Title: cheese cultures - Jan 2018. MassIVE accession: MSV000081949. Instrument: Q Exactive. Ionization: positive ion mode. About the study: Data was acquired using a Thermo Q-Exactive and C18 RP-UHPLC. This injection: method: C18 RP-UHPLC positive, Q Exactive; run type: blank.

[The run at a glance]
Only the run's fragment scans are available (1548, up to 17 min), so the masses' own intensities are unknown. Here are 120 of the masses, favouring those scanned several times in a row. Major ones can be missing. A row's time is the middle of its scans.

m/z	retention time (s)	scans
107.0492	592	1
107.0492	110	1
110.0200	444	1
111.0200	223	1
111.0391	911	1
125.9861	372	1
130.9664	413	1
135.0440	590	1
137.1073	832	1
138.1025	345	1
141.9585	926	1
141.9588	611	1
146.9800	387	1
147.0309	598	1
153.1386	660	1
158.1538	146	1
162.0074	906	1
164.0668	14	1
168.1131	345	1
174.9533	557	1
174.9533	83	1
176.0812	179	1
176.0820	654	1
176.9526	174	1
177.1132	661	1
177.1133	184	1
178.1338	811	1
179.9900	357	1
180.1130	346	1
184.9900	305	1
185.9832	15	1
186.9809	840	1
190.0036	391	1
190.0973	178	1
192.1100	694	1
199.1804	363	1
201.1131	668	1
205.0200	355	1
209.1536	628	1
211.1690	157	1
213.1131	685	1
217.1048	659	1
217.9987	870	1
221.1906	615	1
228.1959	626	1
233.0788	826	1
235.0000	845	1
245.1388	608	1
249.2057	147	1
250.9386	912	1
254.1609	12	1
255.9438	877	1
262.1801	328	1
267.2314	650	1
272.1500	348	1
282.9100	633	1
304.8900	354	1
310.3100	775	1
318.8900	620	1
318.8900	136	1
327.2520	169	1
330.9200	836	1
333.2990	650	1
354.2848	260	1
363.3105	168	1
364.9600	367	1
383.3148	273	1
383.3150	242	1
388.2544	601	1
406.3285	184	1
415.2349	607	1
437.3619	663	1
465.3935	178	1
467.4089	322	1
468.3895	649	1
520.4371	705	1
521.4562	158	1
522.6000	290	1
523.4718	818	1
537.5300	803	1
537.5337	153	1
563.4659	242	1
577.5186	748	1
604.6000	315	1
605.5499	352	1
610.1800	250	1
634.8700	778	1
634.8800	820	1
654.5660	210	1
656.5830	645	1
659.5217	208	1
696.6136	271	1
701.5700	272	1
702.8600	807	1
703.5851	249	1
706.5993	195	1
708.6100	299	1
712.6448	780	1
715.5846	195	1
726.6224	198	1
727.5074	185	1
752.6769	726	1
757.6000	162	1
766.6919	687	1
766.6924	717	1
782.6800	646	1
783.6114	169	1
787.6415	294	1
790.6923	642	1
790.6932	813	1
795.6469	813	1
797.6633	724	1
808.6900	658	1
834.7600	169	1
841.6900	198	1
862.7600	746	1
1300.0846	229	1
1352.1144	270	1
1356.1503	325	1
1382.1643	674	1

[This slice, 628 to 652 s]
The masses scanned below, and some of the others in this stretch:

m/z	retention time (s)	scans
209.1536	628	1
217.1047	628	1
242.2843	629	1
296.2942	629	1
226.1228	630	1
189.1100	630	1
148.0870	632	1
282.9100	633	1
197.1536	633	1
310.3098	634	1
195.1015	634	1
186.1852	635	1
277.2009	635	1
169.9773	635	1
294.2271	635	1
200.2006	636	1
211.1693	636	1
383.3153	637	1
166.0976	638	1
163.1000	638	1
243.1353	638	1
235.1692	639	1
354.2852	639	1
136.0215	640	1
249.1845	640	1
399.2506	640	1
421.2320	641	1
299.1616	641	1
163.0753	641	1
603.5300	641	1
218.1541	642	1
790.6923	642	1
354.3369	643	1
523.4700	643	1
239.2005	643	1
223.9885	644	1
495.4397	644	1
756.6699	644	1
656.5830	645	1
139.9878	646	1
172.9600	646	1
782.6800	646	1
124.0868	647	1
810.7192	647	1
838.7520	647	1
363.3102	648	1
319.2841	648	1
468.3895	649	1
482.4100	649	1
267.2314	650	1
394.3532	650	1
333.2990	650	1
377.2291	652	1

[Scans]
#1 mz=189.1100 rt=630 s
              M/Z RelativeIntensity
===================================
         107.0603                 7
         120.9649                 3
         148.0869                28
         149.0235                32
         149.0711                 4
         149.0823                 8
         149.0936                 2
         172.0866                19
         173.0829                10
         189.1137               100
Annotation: By mass alone: 107.0603 C6H7N2+.

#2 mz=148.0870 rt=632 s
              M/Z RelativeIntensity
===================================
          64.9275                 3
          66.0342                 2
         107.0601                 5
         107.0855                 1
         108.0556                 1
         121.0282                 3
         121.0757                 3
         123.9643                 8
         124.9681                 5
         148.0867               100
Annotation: Composition C8H10N3+; not identified further.

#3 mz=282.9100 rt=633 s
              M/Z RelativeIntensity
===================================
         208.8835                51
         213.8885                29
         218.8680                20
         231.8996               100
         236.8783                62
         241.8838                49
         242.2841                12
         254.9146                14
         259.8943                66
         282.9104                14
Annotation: Likely inorganic or metal-containing ion.

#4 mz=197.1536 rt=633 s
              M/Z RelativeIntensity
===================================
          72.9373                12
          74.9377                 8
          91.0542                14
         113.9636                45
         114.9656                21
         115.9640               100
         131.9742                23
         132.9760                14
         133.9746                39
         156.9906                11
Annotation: Tentative composition C12H21O2+. Some main peaks are unassigned, so the spectrum may be mixed.

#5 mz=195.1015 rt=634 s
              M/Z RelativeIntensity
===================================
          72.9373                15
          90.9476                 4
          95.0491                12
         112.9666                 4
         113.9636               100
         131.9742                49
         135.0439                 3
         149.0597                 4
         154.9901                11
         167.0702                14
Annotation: Tentative composition C11H15O3+. Some main peaks are unassigned, so the spectrum may be mixed.

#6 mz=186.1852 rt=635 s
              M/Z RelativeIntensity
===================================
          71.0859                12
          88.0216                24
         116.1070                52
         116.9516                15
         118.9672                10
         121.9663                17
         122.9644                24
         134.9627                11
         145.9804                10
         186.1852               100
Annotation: Tentative composition C11H24NO+.

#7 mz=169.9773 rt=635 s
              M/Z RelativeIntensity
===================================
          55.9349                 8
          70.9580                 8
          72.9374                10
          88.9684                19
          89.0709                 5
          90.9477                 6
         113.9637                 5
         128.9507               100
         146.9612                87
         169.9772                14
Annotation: Likely inorganic or metal-containing ion.

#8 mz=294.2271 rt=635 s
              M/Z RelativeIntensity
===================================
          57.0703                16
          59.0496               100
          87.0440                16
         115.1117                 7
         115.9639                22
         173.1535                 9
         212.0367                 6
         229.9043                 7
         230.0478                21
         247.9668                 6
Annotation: C14H32NO5+; most likely C14H28O5 as [M+NH4]+. No structure assigned.
Peak assignments: 57.0703: C4H9+; 59.0496: C3H7O+; 87.0440: C4H7O2+; 115.1117: C7H15O+; 173.1535: C10H21O2+

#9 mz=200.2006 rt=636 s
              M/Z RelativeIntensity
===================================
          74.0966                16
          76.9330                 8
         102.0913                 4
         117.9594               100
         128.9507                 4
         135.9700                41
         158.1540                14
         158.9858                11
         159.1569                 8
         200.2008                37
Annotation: C12H26NO+; most likely C12H25NO as [M+H]+. No structure assigned. Some main peaks are unassigned, so the spectrum may be mixed.

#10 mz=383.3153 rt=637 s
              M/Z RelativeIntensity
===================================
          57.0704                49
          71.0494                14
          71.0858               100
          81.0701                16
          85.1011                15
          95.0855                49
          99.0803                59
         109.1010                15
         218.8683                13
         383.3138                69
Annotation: C23H43O4+; most likely C23H44O5 as [M+H-H2O]+. No structure assigned. Likely class: Glycerolipids.
Peak assignments: 57.0704: C4H9+; 71.0494: C4H7O+; 71.0858: C5H11+; 81.0701: C6H9+; 85.1011: C6H13+; 95.0855: C7H11+; 99.0803: C6H11O+; 109.1010: C8H13+; 383.3138: precursor

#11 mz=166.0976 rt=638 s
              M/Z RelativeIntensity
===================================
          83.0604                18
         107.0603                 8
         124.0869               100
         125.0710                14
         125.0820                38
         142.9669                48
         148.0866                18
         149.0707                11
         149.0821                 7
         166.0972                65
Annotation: C8H12N3O+; most likely C8H11N3O as [M+H]+. No structure assigned.
Peak assignments: 83.0604: C4H7N2+ (loss of C4H5NO); 107.0603: C6H7N2+ (loss of C2H5NO); 124.0869: C6H10N3+ (loss of C2H2O); 125.0710: C6H9N2O+ (loss of C2H3N); 148.0866: C8H10N3+ (loss of H2O); 149.0707: C8H9N2O+ (loss of NH3); 166.0972: precursor

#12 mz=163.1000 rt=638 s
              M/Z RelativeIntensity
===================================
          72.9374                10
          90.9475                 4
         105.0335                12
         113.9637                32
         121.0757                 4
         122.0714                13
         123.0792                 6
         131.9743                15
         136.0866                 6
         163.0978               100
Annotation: Not annotated.

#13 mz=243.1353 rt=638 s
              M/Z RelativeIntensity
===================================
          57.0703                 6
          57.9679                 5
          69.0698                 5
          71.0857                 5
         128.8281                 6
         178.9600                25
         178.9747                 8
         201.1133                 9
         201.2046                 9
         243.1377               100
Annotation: By mass alone: 71.0857 C5H11+, 69.0698 C5H9+, 57.0703 C4H9+.

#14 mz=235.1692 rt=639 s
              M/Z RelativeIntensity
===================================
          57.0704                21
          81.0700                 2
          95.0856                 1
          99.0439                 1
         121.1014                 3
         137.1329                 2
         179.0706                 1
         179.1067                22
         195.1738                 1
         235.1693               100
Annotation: [M+H]+ of C15H22O2; a weak lead is 3,5-Ditert-butyl-4-hydroxybenzaldehyde, CC(C)(C)c1cc(C=O)cc(C(C)(C)C)c1O or something close to it.
Peak assignments: 57.0704: C4H9+; 81.0700: C6H9+; 95.0856: C7H11+; 99.0439: C5H7O2+; 121.1014: C9H13+; 137.1329: C10H17+ (loss of C5H6O2); 179.1067: C11H15O2+ (loss of C4H8); 235.1693: precursor
Ranked candidates for C15H22O2 [M+H]+: 3,5-Ditert-butyl-4-hydroxybenzaldehyde, CC(C)(C)c1cc(C=O)cc(C(C)(C)C)c1O, p=44%; 3,5-Di-tert-butylsalicylaldehyde, CC(C)(C)c1cc(C=O)c(O)c(C(C)(C)C)c1, p=6%; other, p=50%

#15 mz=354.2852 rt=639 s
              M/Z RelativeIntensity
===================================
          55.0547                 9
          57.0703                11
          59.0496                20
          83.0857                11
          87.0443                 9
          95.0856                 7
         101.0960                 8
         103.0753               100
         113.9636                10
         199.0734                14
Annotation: C17H40NO6+; most likely C17H36O6 as [M+NH4]+. No structure assigned. Likely class: Organooxygen compounds.
Peak assignments: 55.0547: C4H7+; 57.0703: C4H9+; 59.0496: C3H7O+; 83.0857: C6H11+; 87.0443: C4H7O2+; 95.0856: C7H11+; 101.0960: C6H13O+; 103.0753: C5H11O2+
Ranked candidates for C17H36O6 [M+NH4]+: CCCCOCCOCCOCOCCOCCOCCCC, p=23%; other, p=77%

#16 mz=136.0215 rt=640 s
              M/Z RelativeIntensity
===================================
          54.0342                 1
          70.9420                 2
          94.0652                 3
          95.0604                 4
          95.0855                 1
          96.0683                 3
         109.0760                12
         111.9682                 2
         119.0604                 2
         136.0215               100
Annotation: Tentative composition C7H6NS+. This spectrum alone may not be enough to confirm it.

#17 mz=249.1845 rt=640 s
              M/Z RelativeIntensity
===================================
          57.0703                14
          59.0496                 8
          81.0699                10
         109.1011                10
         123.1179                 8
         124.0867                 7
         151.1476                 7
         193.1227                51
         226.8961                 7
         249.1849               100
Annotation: C16H25O2+; most likely C16H24O2 as [M+H]+. No structure assigned.
Peak assignments: 57.0703: C4H9+; 59.0496: C3H7O+; 81.0699: C6H9+; 109.1011: C8H13+; 151.1476: C11H19+ (loss of C5H6O2); 193.1227: C12H17O2+ (loss of C4H8); 249.1849: precursor
Ranked candidates for C16H24O2 [M+H]+: 3',5'-Bis(tert-butyl)-4'-hydroxyacetophenone, CC(=O)c1cc(C(C)(C)C)c(O)c(C(C)(C)C)c1, p=38%; 1-(4-butoxyphenyl)hexan-1-one, CCCCCC(=O)c1ccc(OCCCC)cc1, p=19%; [2,6-di(butan-2-yl)phenyl] acetate, CCC(C)c1cccc(C(C)CC)c1OC(C)=O, p=5%; other, p=38%

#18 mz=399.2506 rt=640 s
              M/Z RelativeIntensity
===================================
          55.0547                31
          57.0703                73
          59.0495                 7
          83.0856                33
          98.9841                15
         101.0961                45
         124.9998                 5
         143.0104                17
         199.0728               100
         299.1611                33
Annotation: Tri(butoxyethyl)phosphate, CCCCOCCOP(=O)(OCCOCCCC)OCCOCCCC or a close isomer (C18H39O7P, [M+H]+). Likely class: Organic phosphoric acids and derivatives.
Peak assignments: 55.0547: C4H7+; 57.0703: C4H9+; 59.0495: C3H7O+; 83.0856: C6H11+; 98.9841: H4O4P+; 101.0961: C6H13O+; 124.9998: C2H6O4P+; 143.0104: C2H8O5P+; 199.0728: C6H16O5P+; 299.1611: C12H28O6P+
Ranked candidates for C18H39O7P [M+H]+: Tri(butoxyethyl)phosphate, CCCCOCCOP(=O)(OCCOCCCC)OCCOCCCC, p=48%; other, p=52%

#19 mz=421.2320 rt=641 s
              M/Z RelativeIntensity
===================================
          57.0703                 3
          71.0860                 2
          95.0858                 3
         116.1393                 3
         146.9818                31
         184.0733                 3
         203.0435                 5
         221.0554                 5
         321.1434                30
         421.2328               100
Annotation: Comes out with scan 18, and together they fit one molecule, C18H39O7P, as [M+H]+ there and [M+Na]+ here. So this ion is probably C18H39NaO7P+.
Peak assignments: 57.0703: C4H9+; 71.0860: C5H11+; 95.0858: C7H11+; 146.9818: C2H5NaO4P+; 203.0435: C6H13NaO4P+; 221.0554: C6H15NaO5P+; 321.1434: C12H27NaO6P+; 421.2328: precursor

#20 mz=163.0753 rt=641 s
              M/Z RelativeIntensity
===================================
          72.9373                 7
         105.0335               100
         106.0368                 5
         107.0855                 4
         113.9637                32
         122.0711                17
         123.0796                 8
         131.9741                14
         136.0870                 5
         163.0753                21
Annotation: Composition C10H11O2+; not identified further.
Peak assignments: 105.0335: C7H5O+ (loss of C3H6O); 107.0855: C8H11+ (loss of C2O2); 163.0753: precursor

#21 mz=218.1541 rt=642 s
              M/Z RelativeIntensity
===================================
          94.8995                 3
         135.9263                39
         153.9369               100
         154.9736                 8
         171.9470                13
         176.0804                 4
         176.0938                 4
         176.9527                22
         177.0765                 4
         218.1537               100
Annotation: Tentative composition C14H20NO+. This spectrum alone may not be enough to confirm it. Some main peaks are unassigned, so the spectrum may be mixed.

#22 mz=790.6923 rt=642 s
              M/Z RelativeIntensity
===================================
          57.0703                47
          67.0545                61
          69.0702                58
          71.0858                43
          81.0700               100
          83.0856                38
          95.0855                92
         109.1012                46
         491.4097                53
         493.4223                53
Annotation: Lipid: TG 46:3 (C49H88O6, [M+NH4]+). Sum composition; the individual chains are not resolved.
Peak assignments: 57.0703: C4H9+; 67.0545: C5H7+; 69.0702: C5H9+; 71.0858: C5H11+; 81.0700: C6H9+; 83.0856: C6H11+; 95.0855: C7H11+; 109.1012: C8H13+; 491.4097: C31H55O4+; 493.4223: C31H57O4+

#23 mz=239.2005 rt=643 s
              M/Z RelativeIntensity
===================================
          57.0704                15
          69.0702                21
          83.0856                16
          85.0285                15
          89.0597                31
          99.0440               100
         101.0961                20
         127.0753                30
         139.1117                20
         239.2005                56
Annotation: Composition C15H27O2+; not identified further.
Peak assignments: 57.0704: C4H9+; 69.0702: C5H9+; 83.0856: C6H11+; 85.0285: C4H5O2+; 99.0440: C5H7O2+; 101.0961: C6H13O+; 127.0753: C7H11O2+; 139.1117: C9H15O+; 239.2005: precursor

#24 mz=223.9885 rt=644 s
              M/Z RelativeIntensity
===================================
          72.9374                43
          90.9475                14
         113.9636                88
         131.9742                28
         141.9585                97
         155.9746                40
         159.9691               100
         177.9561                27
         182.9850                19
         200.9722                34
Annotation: Likely inorganic or metal-containing ion.

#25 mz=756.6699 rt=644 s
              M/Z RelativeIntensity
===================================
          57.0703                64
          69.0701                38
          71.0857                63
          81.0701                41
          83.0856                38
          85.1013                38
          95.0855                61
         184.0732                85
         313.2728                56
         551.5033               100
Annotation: By mass alone: 95.0855 C7H11+, 85.1013 C6H13+, 83.0856 C6H11+, 81.0701 C6H9+, 71.0857 C5H11+, 69.0701 C5H9+, 57.0703 C4H9+.

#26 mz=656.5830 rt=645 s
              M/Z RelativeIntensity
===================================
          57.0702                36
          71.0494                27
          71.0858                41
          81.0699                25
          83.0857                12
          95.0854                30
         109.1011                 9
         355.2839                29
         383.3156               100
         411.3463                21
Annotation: C39H78NO6+; most likely C39H74O6 as [M+NH4]+. No structure assigned.
Peak assignments: 57.0702: C4H9+; 71.0494: C4H7O+; 71.0858: C5H11+; 81.0699: C6H9+; 83.0857: C6H11+; 95.0854: C7H11+; 109.1011: C8H13+; 355.2839: C21H39O4+; 383.3156: C23H43O4+; 411.3463: C25H47O4+

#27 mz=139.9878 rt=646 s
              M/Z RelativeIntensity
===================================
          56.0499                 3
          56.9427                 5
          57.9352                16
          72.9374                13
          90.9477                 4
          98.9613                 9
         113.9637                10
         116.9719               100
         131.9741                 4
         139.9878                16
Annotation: Likely inorganic or metal-containing ion.

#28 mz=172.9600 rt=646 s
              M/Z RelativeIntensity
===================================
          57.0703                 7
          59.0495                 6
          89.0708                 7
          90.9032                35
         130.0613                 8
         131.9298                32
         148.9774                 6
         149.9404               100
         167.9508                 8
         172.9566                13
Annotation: Likely inorganic or metal-containing ion.

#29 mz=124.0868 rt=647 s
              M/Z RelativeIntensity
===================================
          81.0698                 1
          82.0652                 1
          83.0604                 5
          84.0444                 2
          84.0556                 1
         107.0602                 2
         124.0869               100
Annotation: Composition C6H10N3+; not identified further. Likely class: Diazines.
Peak assignments: 82.0652: C5H8N+ (loss of CH2N2); 83.0604: C4H7N2+ (loss of C2H3N); 84.0556: C3H6N3+ (loss of C3H4); 107.0602: C6H7N2+ (loss of NH3); 124.0869: precursor

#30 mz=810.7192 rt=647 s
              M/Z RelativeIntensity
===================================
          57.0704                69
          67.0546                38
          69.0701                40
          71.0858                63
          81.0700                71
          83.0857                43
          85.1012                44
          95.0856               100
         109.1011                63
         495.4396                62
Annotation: By mass alone: 109.1011 C8H13+, 95.0856 C7H11+, 85.1012 C6H13+, 83.0857 C6H11+, 81.0700 C6H9+, 71.0858 C5H11+, 69.0701 C5H9+, 67.0546 C5H7+, 57.0704 C4H9+.

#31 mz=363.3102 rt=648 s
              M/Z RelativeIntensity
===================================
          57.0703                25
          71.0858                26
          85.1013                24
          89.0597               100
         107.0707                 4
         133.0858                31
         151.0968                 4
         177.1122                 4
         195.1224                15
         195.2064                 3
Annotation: Formula C20H42O5, ion [M+H]+. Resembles 3,6,9,12-Tetraoxatetracosan-1-ol (CCCCCCCCCCCCOCCOCCOCCOCCO) but not peak for peak; possibly an isomer. Chain, branch and double-bond positions are not determined.
Peak assignments: 57.0703: C4H9+; 71.0858: C5H11+; 85.1013: C6H13+; 107.0707: C4H11O3+; 151.0968: C6H15O4+; 195.1224: C8H19O5+

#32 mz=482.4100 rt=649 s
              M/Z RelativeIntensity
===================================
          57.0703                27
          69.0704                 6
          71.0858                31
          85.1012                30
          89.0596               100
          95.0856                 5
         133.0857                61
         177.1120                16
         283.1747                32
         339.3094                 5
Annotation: By mass alone: 95.0856 C7H11+, 89.0596 C4H9O2+, 85.1012 C6H13+, 71.0858 C5H11+, 69.0704 C5H9+, 57.0703 C4H9+. Possible markers: 89.0596 (polyethylene glycol unit).

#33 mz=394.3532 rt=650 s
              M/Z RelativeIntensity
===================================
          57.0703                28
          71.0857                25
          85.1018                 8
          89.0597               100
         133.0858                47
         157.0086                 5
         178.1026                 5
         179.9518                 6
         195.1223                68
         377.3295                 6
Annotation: C21H48NO5+; most likely C21H44O5 as [M+NH4]+. No structure assigned. Likely class: Organooxygen compounds.
Peak assignments: 57.0703: C4H9+; 71.0857: C5H11+; 85.1018: C6H13+; 195.1223: C8H19O5+

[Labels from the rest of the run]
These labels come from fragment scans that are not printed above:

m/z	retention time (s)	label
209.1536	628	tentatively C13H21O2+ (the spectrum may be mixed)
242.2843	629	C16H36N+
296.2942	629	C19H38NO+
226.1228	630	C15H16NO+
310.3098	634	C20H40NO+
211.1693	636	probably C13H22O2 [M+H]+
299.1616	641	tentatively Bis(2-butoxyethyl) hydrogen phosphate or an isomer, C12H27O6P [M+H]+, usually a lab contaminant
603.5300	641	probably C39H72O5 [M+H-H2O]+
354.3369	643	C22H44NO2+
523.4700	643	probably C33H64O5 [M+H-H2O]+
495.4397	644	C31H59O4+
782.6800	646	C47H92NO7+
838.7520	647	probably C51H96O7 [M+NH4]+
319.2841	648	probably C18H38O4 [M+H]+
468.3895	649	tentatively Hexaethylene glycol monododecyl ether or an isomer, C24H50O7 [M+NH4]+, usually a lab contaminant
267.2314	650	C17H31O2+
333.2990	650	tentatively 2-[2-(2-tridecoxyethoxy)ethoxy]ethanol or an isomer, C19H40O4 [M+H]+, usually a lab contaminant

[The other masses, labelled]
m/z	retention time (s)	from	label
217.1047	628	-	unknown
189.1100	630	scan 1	unknown
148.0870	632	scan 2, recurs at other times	probably C8H10N3+ (perhaps background, or a peak's tail)
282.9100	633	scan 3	probably an inorganic or metal-containing ion
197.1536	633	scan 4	tentatively C12H21O2+ (the spectrum may be mixed)
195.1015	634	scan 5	tentatively C11H15O3+ (the spectrum may be mixed)
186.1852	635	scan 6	tentatively C11H24NO+
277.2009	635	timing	probably [M+H]+ of the molecule that gives 294.2271 (C14H28O5)
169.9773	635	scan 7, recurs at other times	probably an inorganic or metal-containing ion (perhaps background, or a peak's tail)
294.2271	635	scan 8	probably C14H28O5 [M+NH4]+
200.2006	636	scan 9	probably C12H25NO [M+H]+ (the spectrum may be mixed)
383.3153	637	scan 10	probably C23H44O5 [M+H-H2O]+
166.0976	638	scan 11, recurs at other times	probably C8H11N3O [M+H]+ (perhaps background, or a peak's tail)
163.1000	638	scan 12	unknown
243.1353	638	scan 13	unknown
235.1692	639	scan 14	tentatively 3,5-Ditert-butyl-4-hydroxybenzaldehyde or an isomer, C15H22O2 [M+H]+, usually a lab contaminant
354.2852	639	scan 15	probably C17H36O6 [M+NH4]+
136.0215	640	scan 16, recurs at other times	tentatively C7H6NS+ (perhaps background, or a peak's tail)
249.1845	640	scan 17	probably C16H24O2 [M+H]+
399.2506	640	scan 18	Tri(butoxyethyl)phosphate or an isomer, C18H39O7P [M+H]+, usually a lab contaminant
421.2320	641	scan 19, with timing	probably [M+Na]+ of the molecule that gives 399.2506 (Tri(butoxyethyl)phosphate or an isomer), usually a lab contaminant
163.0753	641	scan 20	C10H11O2+
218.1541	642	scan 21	tentatively C14H20NO+ (the spectrum may be mixed)
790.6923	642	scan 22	TG 46:3, C49H88O6 [M+NH4]+
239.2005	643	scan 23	C15H27O2+
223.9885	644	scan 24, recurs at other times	probably an inorganic or metal-containing ion (perhaps background, or a peak's tail)
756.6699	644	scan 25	unknown
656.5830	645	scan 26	probably C39H74O6 [M+NH4]+
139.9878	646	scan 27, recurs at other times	probably an inorganic or metal-containing ion (perhaps background, or a peak's tail)
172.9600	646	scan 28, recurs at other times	probably an inorganic or metal-containing ion (perhaps background, or a peak's tail)
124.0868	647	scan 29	C6H10N3+
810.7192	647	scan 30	unknown
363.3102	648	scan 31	tentatively 3,6,9,12-Tetraoxatetracosan-1-ol or an isomer, C20H42O5 [M+H]+, usually a lab contaminant
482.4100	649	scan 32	unknown
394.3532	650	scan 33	probably C21H44O5 [M+NH4]+
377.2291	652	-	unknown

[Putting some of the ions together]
- At 635 s, 2 masses probably come from one molecule, C14H28O5: 294.2271 [M+NH4]+ and 277.2009 [M+H]+.
- At 640 s, 2 masses probably come from one molecule, Tri(butoxyethyl)phosphate or an isomer (C18H39O7P), usually a lab contaminant: 399.2506 [M+H]+ and 421.2320 [M+Na]+.